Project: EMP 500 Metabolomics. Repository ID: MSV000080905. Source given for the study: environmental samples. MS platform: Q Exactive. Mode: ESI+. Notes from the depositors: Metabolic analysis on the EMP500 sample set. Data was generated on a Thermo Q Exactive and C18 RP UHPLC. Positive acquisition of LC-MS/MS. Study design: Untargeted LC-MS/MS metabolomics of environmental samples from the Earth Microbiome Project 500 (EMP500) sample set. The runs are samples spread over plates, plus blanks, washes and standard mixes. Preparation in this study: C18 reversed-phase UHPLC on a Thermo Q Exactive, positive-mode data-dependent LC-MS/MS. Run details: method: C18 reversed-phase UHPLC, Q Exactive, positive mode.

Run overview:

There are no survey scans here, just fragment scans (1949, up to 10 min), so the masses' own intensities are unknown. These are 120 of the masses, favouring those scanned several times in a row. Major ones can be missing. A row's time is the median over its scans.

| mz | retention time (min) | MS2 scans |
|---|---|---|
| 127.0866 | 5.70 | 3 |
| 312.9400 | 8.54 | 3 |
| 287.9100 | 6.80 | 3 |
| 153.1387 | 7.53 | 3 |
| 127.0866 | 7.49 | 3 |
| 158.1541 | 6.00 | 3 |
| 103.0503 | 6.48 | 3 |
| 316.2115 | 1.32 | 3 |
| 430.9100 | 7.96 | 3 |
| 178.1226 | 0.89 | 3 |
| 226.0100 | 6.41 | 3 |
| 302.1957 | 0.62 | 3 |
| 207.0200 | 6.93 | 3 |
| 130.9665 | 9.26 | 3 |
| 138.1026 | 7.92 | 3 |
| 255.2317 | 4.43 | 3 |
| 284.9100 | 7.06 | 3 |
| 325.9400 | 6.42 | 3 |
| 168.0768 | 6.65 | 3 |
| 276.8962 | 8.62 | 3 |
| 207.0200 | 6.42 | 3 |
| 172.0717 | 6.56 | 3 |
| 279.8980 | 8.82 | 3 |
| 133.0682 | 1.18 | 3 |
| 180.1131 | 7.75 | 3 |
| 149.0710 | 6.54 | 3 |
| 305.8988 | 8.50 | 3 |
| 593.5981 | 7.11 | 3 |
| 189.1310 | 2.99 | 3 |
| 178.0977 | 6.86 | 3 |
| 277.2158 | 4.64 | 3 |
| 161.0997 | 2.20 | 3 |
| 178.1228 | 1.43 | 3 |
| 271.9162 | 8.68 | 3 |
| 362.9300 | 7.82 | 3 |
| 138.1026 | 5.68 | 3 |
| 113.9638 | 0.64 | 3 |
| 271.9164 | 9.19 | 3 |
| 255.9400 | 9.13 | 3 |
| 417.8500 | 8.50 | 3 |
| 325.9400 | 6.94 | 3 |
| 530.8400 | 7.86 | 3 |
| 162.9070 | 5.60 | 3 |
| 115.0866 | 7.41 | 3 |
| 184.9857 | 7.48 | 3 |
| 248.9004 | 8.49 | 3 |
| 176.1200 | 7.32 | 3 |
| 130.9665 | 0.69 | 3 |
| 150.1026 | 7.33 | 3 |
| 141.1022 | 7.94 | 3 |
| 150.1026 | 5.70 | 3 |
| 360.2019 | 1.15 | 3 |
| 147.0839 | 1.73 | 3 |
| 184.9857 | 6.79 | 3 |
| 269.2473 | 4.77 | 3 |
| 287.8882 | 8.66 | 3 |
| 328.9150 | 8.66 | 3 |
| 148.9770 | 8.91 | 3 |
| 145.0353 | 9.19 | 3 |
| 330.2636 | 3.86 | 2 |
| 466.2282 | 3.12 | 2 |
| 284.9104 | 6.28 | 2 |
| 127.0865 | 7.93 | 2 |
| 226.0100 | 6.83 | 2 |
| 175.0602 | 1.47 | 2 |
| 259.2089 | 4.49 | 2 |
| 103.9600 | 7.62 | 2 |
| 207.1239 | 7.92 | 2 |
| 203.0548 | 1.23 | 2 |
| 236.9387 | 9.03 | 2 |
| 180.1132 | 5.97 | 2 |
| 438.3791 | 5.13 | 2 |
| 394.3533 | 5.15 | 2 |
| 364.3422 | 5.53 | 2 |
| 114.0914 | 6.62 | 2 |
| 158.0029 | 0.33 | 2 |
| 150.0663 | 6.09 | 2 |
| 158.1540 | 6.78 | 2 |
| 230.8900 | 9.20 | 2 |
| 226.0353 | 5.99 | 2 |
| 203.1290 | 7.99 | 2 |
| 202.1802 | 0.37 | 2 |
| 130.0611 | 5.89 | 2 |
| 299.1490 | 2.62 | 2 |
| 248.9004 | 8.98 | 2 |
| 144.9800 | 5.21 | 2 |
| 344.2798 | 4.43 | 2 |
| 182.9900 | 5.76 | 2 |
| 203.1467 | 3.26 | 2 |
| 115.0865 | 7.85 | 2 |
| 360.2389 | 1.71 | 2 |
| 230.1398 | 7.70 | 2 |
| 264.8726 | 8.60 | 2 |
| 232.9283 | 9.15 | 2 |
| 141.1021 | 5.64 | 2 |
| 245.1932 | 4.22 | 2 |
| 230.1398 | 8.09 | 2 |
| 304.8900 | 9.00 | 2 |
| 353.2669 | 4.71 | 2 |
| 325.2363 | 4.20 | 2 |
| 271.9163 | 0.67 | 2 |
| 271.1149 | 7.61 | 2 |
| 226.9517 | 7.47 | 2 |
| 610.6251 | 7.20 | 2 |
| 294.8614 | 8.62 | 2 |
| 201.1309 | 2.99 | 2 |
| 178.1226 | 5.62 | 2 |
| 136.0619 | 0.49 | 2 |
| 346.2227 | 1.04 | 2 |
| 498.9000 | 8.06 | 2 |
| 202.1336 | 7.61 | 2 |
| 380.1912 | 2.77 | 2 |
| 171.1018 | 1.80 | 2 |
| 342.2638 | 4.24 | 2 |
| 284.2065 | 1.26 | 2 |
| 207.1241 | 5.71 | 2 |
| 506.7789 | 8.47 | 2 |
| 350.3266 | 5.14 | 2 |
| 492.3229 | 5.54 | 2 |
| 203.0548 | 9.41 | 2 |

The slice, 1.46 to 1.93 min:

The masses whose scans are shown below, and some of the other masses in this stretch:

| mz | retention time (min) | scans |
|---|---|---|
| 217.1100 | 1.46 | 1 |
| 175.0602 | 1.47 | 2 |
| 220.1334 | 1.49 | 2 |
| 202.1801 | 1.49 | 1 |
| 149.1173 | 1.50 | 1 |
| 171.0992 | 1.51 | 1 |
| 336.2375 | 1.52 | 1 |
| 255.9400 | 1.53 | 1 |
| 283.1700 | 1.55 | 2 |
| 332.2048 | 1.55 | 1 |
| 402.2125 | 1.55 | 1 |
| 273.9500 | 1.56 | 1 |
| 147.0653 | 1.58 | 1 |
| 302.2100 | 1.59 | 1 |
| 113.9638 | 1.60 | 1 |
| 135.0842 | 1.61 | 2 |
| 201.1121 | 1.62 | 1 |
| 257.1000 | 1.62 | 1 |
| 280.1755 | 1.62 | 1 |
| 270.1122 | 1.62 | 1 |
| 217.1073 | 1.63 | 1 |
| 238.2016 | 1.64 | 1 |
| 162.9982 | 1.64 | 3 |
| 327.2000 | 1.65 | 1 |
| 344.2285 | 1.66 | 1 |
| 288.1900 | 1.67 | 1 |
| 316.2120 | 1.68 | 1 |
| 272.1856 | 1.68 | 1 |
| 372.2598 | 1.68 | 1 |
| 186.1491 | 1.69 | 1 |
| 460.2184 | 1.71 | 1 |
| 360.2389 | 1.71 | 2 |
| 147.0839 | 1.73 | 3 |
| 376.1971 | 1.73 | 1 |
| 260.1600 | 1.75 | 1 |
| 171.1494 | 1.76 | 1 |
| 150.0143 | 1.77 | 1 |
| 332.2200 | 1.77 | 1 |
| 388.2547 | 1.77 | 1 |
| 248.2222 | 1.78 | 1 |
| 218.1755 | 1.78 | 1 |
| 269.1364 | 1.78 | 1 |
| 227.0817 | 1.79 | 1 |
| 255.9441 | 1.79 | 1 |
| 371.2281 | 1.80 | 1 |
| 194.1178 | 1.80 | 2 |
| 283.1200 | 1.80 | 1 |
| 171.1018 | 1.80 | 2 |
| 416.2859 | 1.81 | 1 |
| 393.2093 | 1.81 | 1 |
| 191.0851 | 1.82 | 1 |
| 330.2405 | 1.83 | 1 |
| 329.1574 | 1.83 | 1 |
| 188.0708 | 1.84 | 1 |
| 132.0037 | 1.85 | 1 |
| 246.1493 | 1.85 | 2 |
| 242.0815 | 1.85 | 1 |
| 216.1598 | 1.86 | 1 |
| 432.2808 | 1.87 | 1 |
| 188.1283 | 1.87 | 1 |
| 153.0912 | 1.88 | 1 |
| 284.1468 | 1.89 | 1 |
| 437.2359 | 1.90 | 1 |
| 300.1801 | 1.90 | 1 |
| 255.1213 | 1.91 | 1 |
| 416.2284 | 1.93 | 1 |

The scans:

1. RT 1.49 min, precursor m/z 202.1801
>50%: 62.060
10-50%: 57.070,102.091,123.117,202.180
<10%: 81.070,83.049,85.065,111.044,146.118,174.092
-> Formula C11H23NO2, ion [M+H]+. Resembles 4-Hydroxy-1-(2-hydroxyethyl)-2,2,6,6-tetramethylpiperidine (CC1(C)CC(O)CC(C)(C)N1CCO) but not peak for peak; possibly an isomer.
Peak formulas, by exact mass:
m/z 57.070 C4H9+
m/z 62.060 C2H8NO+
m/z 81.070 C6H9+
m/z 85.065 C5H9O+
m/z 102.091 C5H12NO+
m/z 123.117 C9H15+
m/z 146.118 C7H16NO2+ loss of C4H8
m/z 202.180 C11H24NO2+ precursor

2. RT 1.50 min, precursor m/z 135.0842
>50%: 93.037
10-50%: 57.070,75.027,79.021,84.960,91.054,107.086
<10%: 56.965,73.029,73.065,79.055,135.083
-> Ion C6H15OS+, likely [M+H]+ of C6H14OS; structure open.
Peak formulas, by exact mass:
m/z 57.070 C4H9+ loss of C2H6OS
m/z 73.065 C4H9O+ loss of C2H6S
m/z 75.027 C3H7S+ loss of C3H8O
m/z 79.021 C2H7OS+ loss of C4H8
m/z 93.037 C3H9OS+ loss of C3H6
m/z 135.083 C6H15OS+ precursor

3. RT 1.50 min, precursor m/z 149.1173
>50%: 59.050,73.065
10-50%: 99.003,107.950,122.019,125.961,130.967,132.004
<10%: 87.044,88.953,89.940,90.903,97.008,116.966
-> Ion C7H17O3+, likely [M+H]+ of C7H16O3; structure open. Likely class: Organooxygen compounds.
Peak formulas, by exact mass:
m/z 59.050 C3H7O+ loss of C4H10O2
m/z 73.065 C4H9O+ loss of C3H8O2
m/z 87.044 C4H7O2+

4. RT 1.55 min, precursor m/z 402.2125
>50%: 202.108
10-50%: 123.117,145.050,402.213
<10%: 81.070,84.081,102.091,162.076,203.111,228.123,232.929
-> Ion C19H32NO8+, likely [M+H]+ of C19H31NO8; structure open. Likely class: Carboxylic acids and derivatives.
Peak formulas, by exact mass:
m/z 81.070 C6H9+
m/z 84.081 C5H10N+
m/z 123.117 C9H15+
m/z 145.050 C6H9O4+
m/z 162.076 C6H12NO4+
m/z 202.108 C9H16NO4+
m/z 402.213 C19H32NO8+ precursor
Candidates for C19H31NO8 [M+H]+, with the chance of each:
CC1(C)CC(OC(=O)CCC(=O)O)CC(C)(C)N1CCOC(=O)CCC(=O)O (in silico): 22%
none of these: 78%

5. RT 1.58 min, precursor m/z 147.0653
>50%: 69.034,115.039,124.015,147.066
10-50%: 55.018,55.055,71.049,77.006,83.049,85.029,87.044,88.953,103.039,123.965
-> The ion is C6H11O4+. Possibly formed in the source.
Peak formulas, by exact mass:
m/z 55.018 C3H3O+ loss of C3H8O3
m/z 55.055 C4H7+ loss of C2H4O4
m/z 69.034 C4H5O+ loss of C2H6O3
m/z 71.049 C4H7O+ loss of C2H4O3
m/z 83.049 C5H7O+ loss of CH2O2 + H2O
m/z 85.029 C4H5O2+ loss of C2H6O2
m/z 87.044 C4H7O2+ loss of C2H4O2
m/z 103.039 C4H7O3+ loss of C2H4O
m/z 115.039 C5H7O3+ loss of CH4O
m/z 147.066 C6H11O4+ precursor

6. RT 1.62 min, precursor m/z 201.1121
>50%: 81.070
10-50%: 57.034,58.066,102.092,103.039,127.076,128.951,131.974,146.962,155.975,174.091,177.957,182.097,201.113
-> The ion is C10H17O4+.
Peak formulas, by exact mass:
m/z 57.034 C3H5O+
m/z 81.070 C6H9+
m/z 103.039 C4H7O3+ loss of C6H10O
m/z 127.076 C7H11O2+ loss of C3H6O2
m/z 201.113 C10H17O4+ precursor

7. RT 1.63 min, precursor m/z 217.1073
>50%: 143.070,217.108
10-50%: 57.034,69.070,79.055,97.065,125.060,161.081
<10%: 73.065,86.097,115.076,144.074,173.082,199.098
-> Ion formula probably C10H17O5+.
Peak formulas, by exact mass:
m/z 57.034 C3H5O+
m/z 69.070 C5H9+
m/z 73.065 C4H9O+
m/z 79.055 C6H7+
m/z 97.065 C6H9O+
m/z 115.076 C6H11O2+
m/z 125.060 C7H9O2+ loss of C3H8O3
m/z 143.070 C7H11O3+ loss of C3H6O2
m/z 161.081 C7H13O4+ loss of C3H4O
m/z 217.108 C10H17O5+ precursor

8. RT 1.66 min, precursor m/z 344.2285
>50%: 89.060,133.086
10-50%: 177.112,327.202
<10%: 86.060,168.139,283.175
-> [M+NH4]+ of C14H30O8: heptaethylene glycol, OCCOCCOCCOCCOCCOCCOCCO. Likely class: Organooxygen compounds.
Peak formulas, by exact mass:
m/z 89.060 C4H9O2+ (piece *CCOCCO)
m/z 133.086 C6H13O3+ (piece *CCOCCOCCO)
m/z 168.139 C10H18NO+
m/z 177.112 C8H17O4+ (piece *CCOCCOCCOCCO)
m/z 327.202 C14H31O8+ loss of NH3
Candidates for C14H30O8 [M+NH4]+, with the chance of each:
heptaethylene glycol, OCCOCCOCCOCCOCCOCCOCCO: 96%
none of these: 4%

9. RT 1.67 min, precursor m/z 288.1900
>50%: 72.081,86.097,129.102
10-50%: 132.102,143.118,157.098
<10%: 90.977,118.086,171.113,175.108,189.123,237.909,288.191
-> Ion C13H26N3O4+, likely [M+H]+ of C13H25N3O4; structure open.
Peak formulas, by exact mass:
m/z 72.081 C4H10N+
m/z 86.097 C5H12N+
m/z 118.086 C5H12NO2+
m/z 129.102 C6H13N2O+
m/z 132.102 C6H14NO2+
m/z 143.118 C7H15N2O+
m/z 157.098 C7H13N2O2+
m/z 171.113 C8H15N2O2+
m/z 175.108 C7H15N2O3+
m/z 189.123 C8H17N2O3+ loss of C5H9NO
m/z 288.191 C13H26N3O4+ precursor
Candidates for C13H25N3O4 [M+H]+, with the chance of each:
Gly-Val-Leu, CC(C)CC(NC(=O)C(NC(=O)CN)C(C)C)C(=O)O: 32%
Gly-Val-Ile, CCC(C)C(NC(=O)C(NC(=O)CN)C(C)C)C(=O)O: 7%
none of these: 61%

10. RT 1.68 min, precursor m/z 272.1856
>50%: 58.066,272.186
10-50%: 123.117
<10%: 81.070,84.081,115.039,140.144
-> Ion C14H26NO4+, likely [M+H]+ of C14H25NO4; structure open.
Peak formulas, by exact mass:
m/z 58.066 C3H8N+
m/z 81.070 C6H9+
m/z 84.081 C5H10N+
m/z 115.039 C5H7O3+
m/z 123.117 C9H15+
m/z 140.144 C9H18N+
m/z 272.186 C14H26NO4+ precursor
Candidates for C14H25NO4 [M+H]+, with the chance of each:
COC(=O)CCC(=O)OC1CC(C)(C)NC(C)(C)C1: 25%
CC1(C)CC(OC(=O)CCCC(=O)O)CC(C)(C)N1: 23%
CC(CC(=O)OC1CC(C)(C)NC(C)(C)C1)C(=O)O: 4%
none of these: 48%

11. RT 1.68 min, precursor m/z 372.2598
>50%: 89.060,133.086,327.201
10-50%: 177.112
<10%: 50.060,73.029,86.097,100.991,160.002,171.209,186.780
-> Ion C16H38NO8+, likely [M+NH4]+ of C16H34O8; structure open. Likely class: Organooxygen compounds.
Peak formulas, by exact mass:
m/z 73.029 C3H5O2+
m/z 89.060 C4H9O2+
m/z 133.086 C6H13O3+
m/z 177.112 C8H17O4+
m/z 327.201 C14H31O8+ loss of C2H7N
Candidates for C16H34O8 [M+NH4]+, with the chance of each:
CCOCCOCCOCCOCCOCCOCCOCCO: 20%
none of these: 80%

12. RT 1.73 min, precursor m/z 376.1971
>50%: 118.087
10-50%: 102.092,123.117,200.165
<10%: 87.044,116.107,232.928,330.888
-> Ion C17H30NO8+, likely [M+H]+ of C17H29NO8; structure open.
Peak formulas, by exact mass:
m/z 87.044 C4H7O2+
m/z 102.092 C5H12NO+
m/z 116.107 C6H14NO+
m/z 118.087 C5H12NO2+
m/z 123.117 C9H15+
m/z 200.165 C11H22NO2+

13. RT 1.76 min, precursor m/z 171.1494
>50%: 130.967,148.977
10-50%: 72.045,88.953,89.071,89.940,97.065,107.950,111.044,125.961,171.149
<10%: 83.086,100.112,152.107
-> The ion is C9H19N2O+. A better scan would help confirm this. Some main peaks are unassigned, so the spectrum may be mixed.

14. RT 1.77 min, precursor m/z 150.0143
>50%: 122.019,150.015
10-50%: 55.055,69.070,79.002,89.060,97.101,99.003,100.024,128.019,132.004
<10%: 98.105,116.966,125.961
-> Neutral losses: H2O to 132.004, CO to 122.019. No confident formula. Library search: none.

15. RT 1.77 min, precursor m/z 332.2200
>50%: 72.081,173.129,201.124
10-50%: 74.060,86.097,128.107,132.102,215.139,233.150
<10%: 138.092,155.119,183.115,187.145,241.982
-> Ion C15H30N3O5+, likely [M+H]+ of C15H29N3O5; structure open. Likely class: Polypeptides.
Peak formulas, by exact mass:
m/z 72.081 C4H10N+
m/z 74.060 C3H8NO+
m/z 86.097 C5H12N+
m/z 128.107 C7H14NO+
m/z 132.102 C6H14NO2+
m/z 138.092 C8H12NO+
m/z 173.129 C8H17N2O2+
m/z 187.145 C9H19N2O2+
m/z 201.124 C9H17N2O3+
m/z 215.139 C10H19N2O3+
m/z 233.150 C10H21N2O4+ loss of C5H9NO
Candidates for C15H29N3O5 [M+H]+, with the chance of each:
Val-Thr-Leu, CC(C)CC(NC(=O)C(NC(=O)C(N)C(C)C)C(C)O)C(=O)O: 16%
Val-Thr-Ile, CCC(C)C(NC(=O)C(NC(=O)C(N)C(C)C)C(C)O)C(=O)O: 6%
none of these: 78%

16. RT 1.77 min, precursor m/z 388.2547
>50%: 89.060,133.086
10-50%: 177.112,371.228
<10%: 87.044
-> [M+NH4]+ of C16H34O9: Octaethylene glycol, OCCOCCOCCOCCOCCOCCOCCOCCO. Likely class: Organooxygen compounds.
Peak formulas, by exact mass:
m/z 89.060 C4H9O2+ (piece *CCOCCO)
m/z 133.086 C6H13O3+ (piece *CCOCCOCCO)
m/z 177.112 C8H17O4+ (piece *CCOCCOCCOCCO)
m/z 371.228 C16H35O9+ loss of NH3
Candidates for C16H34O9 [M+NH4]+, with the chance of each:
Octaethylene glycol, OCCOCCOCCOCCOCCOCCOCCOCCO: 90%
none of these: 10%

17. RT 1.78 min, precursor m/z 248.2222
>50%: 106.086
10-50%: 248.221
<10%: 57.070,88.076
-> Ion C13H30NO3+, likely [M+H]+ of C13H29NO3; structure open. Likely class: Organonitrogen compounds.
Peak formulas, by exact mass:
m/z 57.070 C4H9+
m/z 88.076 C4H10NO+
m/z 106.086 C4H12NO2+
m/z 248.221 C13H30NO3+ precursor

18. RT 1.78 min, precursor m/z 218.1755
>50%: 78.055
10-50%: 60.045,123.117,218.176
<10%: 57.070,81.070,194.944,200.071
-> Ion C11H24NO3+, likely [M+H]+ of C11H23NO3; structure open.
Peak formulas, by exact mass:
m/z 57.070 C4H9+
m/z 60.045 C2H6NO+
m/z 78.055 C2H8NO2+
m/z 81.070 C6H9+
m/z 123.117 C9H15+
m/z 218.176 C11H24NO3+ precursor
Candidates for C11H23NO3 [M+H]+, with the chance of each:
CC1(C)CC(O)CC(C)(C)N1CC(O)O (in silico): 12%
none of these: 88%

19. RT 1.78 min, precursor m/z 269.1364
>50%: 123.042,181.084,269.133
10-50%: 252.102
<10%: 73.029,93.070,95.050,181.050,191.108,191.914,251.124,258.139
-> Low-mass fragments fit 93.070 C7H9+, 73.029 C3H5O2+. No confident formula. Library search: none.

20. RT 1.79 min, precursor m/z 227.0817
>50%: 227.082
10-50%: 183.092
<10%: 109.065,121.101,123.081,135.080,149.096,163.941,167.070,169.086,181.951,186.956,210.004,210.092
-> Ion C13H11N2O2+, likely [M+H]+ of C13H10N2O2; structure open.

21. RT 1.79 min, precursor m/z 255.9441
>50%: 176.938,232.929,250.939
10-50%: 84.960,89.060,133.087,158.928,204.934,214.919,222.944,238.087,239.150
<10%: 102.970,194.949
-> Reads as inorganic or metal-containing ion.

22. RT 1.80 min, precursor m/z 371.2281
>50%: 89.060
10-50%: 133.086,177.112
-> Comes out with scan 16, and the two masses fit one molecule, C16H34O9, as [M+NH4]+ there and [M+H]+ here. Likely Octaethylene glycol, OCCOCCOCCOCCOCCOCCOCCOCCO (C16H34O9, [M+H]+). Likely class: Organooxygen compounds.
Peak formulas, by exact mass:
m/z 89.060 C4H9O2+ (piece *CCOCCO)
m/z 133.086 C6H13O3+ (piece *CCOCCOCCO)
m/z 177.112 C8H17O4+ (piece *CCOCCOCCOCCO)
Candidates for C16H34O9 [M+H]+, with the chance of each:
Octaethylene glycol, OCCOCCOCCOCCOCCOCCOCCOCCO: 73%
none of these: 27%

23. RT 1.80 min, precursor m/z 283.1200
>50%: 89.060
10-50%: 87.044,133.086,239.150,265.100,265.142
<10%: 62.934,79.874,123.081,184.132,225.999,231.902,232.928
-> Low-mass fragments fit 123.081 C8H11O+, 89.060 C4H9O2+, 87.044 C4H7O2+. No confident formula. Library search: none.

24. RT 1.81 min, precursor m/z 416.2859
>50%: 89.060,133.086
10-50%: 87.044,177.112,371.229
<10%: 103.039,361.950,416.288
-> Ion C18H42NO9+, likely [M+NH4]+ of C18H38O9; structure open. Likely class: Organooxygen compounds.
Peak formulas, by exact mass:
m/z 87.044 C4H7O2+
m/z 89.060 C4H9O2+
m/z 103.039 C4H7O3+
m/z 133.086 C6H13O3+
m/z 177.112 C8H17O4+
m/z 371.229 C16H35O9+ loss of C2H7N
m/z 416.288 C18H42NO9+ precursor
Candidates for C18H38O9 [M+NH4]+, with the chance of each:
3,6,9,12,15,18,21,24-octaoxahexacosan-1-ol, CCOCCOCCOCCOCCOCCOCCOCCOCCO: 41%
none of these: 59%

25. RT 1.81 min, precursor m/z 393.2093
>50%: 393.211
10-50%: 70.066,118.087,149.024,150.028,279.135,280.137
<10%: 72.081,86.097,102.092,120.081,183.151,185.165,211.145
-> Appears at about the same time as scan 16, and the two masses fit one molecule, C16H34O9, as [M+NH4]+ there and [M+Na]+ here. From this scan alone: Low-mass fragments fit 120.081 C8H10N+, 118.087 C5H12NO2+, 102.092 C5H12NO+, 86.097 C5H12N+, 72.081 C4H10N+, 70.066 C4H8N+. No confident formula. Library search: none.

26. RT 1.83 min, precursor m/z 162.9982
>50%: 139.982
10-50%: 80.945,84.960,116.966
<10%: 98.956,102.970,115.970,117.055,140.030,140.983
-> Reads as inorganic or metal-containing ion. A better scan would help confirm this.

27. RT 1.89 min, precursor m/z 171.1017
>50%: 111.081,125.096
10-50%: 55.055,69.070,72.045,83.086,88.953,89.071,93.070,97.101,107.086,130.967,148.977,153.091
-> The ion is C9H15O3+.
Peak formulas, by exact mass:
m/z 55.055 C4H7+
m/z 69.070 C5H9+
m/z 83.086 C6H11+ loss of C3H4O3
m/z 93.070 C7H9+ loss of C2H6O3
m/z 97.101 C7H13+ loss of C2H2O3
m/z 107.086 C8H11+ loss of CH2O2 + H2O
m/z 111.081 C7H11O+ loss of C2H4O2
m/z 125.096 C8H13O+ loss of CH2O2
m/z 153.091 C9H13O2+ loss of H2O

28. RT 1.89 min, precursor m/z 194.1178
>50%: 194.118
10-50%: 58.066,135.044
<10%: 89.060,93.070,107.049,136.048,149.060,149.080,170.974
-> Ion C11H16NO2+, likely [M]+ of C11H16NO2; structure open.
Peak formulas, by exact mass:
m/z 58.066 C3H8N+
m/z 107.049 C7H7O+ loss of C4H9NO
m/z 135.044 C8H7O2+ loss of C3H9N
m/z 149.060 C9H9O2+ loss of C2H7N
m/z 194.118 C11H16NO2+ precursor
Candidates for C11H16NO2 [M]+, with the chance of each:
(4-carboxyphenyl)methyl-trimethylazanium, C[N+](C)(C)Cc1ccc(C(=O)O)cc1: 57%
(3-carboxyphenyl)methyl-trimethylazanium, C[N+](C)(C)Cc1cccc(C(=O)O)c1: 6%
none of these: 37%

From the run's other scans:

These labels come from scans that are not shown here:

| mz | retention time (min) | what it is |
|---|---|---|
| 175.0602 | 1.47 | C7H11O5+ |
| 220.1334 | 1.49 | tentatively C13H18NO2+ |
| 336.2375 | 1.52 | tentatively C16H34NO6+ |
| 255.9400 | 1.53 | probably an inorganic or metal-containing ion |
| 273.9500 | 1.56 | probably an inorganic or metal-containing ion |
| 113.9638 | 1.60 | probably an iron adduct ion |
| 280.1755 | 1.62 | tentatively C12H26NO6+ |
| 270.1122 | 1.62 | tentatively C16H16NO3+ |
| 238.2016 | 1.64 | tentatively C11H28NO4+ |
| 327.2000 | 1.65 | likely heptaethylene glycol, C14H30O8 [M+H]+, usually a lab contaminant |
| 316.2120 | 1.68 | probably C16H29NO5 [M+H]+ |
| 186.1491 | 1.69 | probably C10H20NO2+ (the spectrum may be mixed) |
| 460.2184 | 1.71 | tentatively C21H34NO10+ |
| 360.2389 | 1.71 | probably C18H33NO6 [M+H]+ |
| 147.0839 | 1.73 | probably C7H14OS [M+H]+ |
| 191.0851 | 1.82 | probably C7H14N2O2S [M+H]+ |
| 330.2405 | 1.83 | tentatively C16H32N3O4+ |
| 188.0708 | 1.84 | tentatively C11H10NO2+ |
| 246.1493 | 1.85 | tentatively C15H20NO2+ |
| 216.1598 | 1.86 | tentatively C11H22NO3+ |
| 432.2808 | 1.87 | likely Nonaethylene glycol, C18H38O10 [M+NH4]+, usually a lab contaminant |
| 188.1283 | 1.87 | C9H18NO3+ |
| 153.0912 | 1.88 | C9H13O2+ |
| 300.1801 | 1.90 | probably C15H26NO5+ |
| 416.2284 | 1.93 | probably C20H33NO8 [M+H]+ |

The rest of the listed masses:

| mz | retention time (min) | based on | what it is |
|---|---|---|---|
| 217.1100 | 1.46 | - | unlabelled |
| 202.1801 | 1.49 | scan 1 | tentatively 4-Hydroxy-1-(2-hydroxyethyl)-2,2,6,6-tetramethylpiperidine or an isomer, C11H23NO2 [M+H]+, usually a lab contaminant |
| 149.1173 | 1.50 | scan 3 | probably C7H16O3 [M+H]+ |
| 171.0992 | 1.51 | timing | probably [M+Na]+ of the molecule that gives 149.1173 (C7H16O3) |
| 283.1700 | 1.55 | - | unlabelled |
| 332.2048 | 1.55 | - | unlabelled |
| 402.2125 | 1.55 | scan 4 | probably C19H31NO8 [M+H]+ |
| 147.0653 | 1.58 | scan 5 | C6H11O4+ |
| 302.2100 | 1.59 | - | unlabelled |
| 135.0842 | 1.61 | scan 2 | probably C6H14OS [M+H]+ |
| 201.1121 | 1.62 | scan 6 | C10H17O4+ |
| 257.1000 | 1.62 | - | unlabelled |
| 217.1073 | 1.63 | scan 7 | tentatively C10H17O5+ |
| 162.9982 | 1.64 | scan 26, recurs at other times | probably an inorganic or metal-containing ion (perhaps background, or a peak's tail) |
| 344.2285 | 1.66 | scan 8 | heptaethylene glycol, C14H30O8 [M+NH4]+, usually a lab contaminant |
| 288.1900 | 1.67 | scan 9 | probably C13H25N3O4 [M+H]+ |
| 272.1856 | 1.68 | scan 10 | probably C14H25NO4 [M+H]+ |
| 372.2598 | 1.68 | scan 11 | probably C16H34O8 [M+NH4]+, in a PEG-type series, so probably a contaminant |
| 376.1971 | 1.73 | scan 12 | probably C17H29NO8 [M+H]+ |
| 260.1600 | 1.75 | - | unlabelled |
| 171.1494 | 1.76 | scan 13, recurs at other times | probably C9H19N2O+ (the spectrum may be mixed) (perhaps background, or a peak's tail) |
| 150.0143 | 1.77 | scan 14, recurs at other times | unlabelled (perhaps background, or a peak's tail) |
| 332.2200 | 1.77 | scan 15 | probably C15H29N3O5 [M+H]+ |
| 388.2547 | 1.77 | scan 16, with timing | probably [M+NH4]+ of the molecule that gives 371.2281 (likely Octaethylene glycol), usually a lab contaminant |
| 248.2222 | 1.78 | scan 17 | probably C13H29NO3 [M+H]+ |
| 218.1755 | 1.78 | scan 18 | probably C11H23NO3 [M+H]+ |
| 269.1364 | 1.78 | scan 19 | unlabelled |
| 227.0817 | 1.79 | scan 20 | probably C13H10N2O2 [M+H]+ |
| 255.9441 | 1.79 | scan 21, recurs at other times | probably an inorganic or metal-containing ion (perhaps background, or a peak's tail) |
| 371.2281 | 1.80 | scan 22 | likely Octaethylene glycol, C16H34O9 [M+H]+, usually a lab contaminant |
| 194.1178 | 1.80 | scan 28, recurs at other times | probably C11H16NO2 [M]+ (perhaps background, or a peak's tail) |
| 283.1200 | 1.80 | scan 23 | unlabelled |
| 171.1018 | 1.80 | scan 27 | C9H15O3+ |
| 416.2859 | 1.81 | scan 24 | probably C18H38O9 [M+NH4]+, in a PEG-type series, so probably a contaminant |
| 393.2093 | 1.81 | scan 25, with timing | probably [M+Na]+ of the molecule that gives 371.2281 (likely Octaethylene glycol), usually a lab contaminant |
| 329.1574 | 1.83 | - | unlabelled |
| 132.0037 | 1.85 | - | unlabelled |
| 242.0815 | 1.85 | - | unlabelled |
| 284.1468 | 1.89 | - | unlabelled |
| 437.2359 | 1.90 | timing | probably [M+Na]+ of the molecule that gives 432.2808 (likely Nonaethylene glycol), usually a lab contaminant |
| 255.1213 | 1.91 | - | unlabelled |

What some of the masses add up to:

- At 1.50 min, 2 masses probably come from one molecule, C7H16O3: 149.1173 [M+H]+ and 171.0992 [M+Na]+.
- At 1.80 min, 3 masses probably come from one molecule, likely Octaethylene glycol (C16H34O9), usually a lab contaminant: 371.2281 [M+H]+, 393.2093 [M+Na]+ and 388.2547 [M+NH4]+.
- At 1.87 min, 2 masses probably come from one molecule, likely Nonaethylene glycol (C18H38O10), usually a lab contaminant: 432.2808 [M+NH4]+ and 437.2359 [M+Na]+.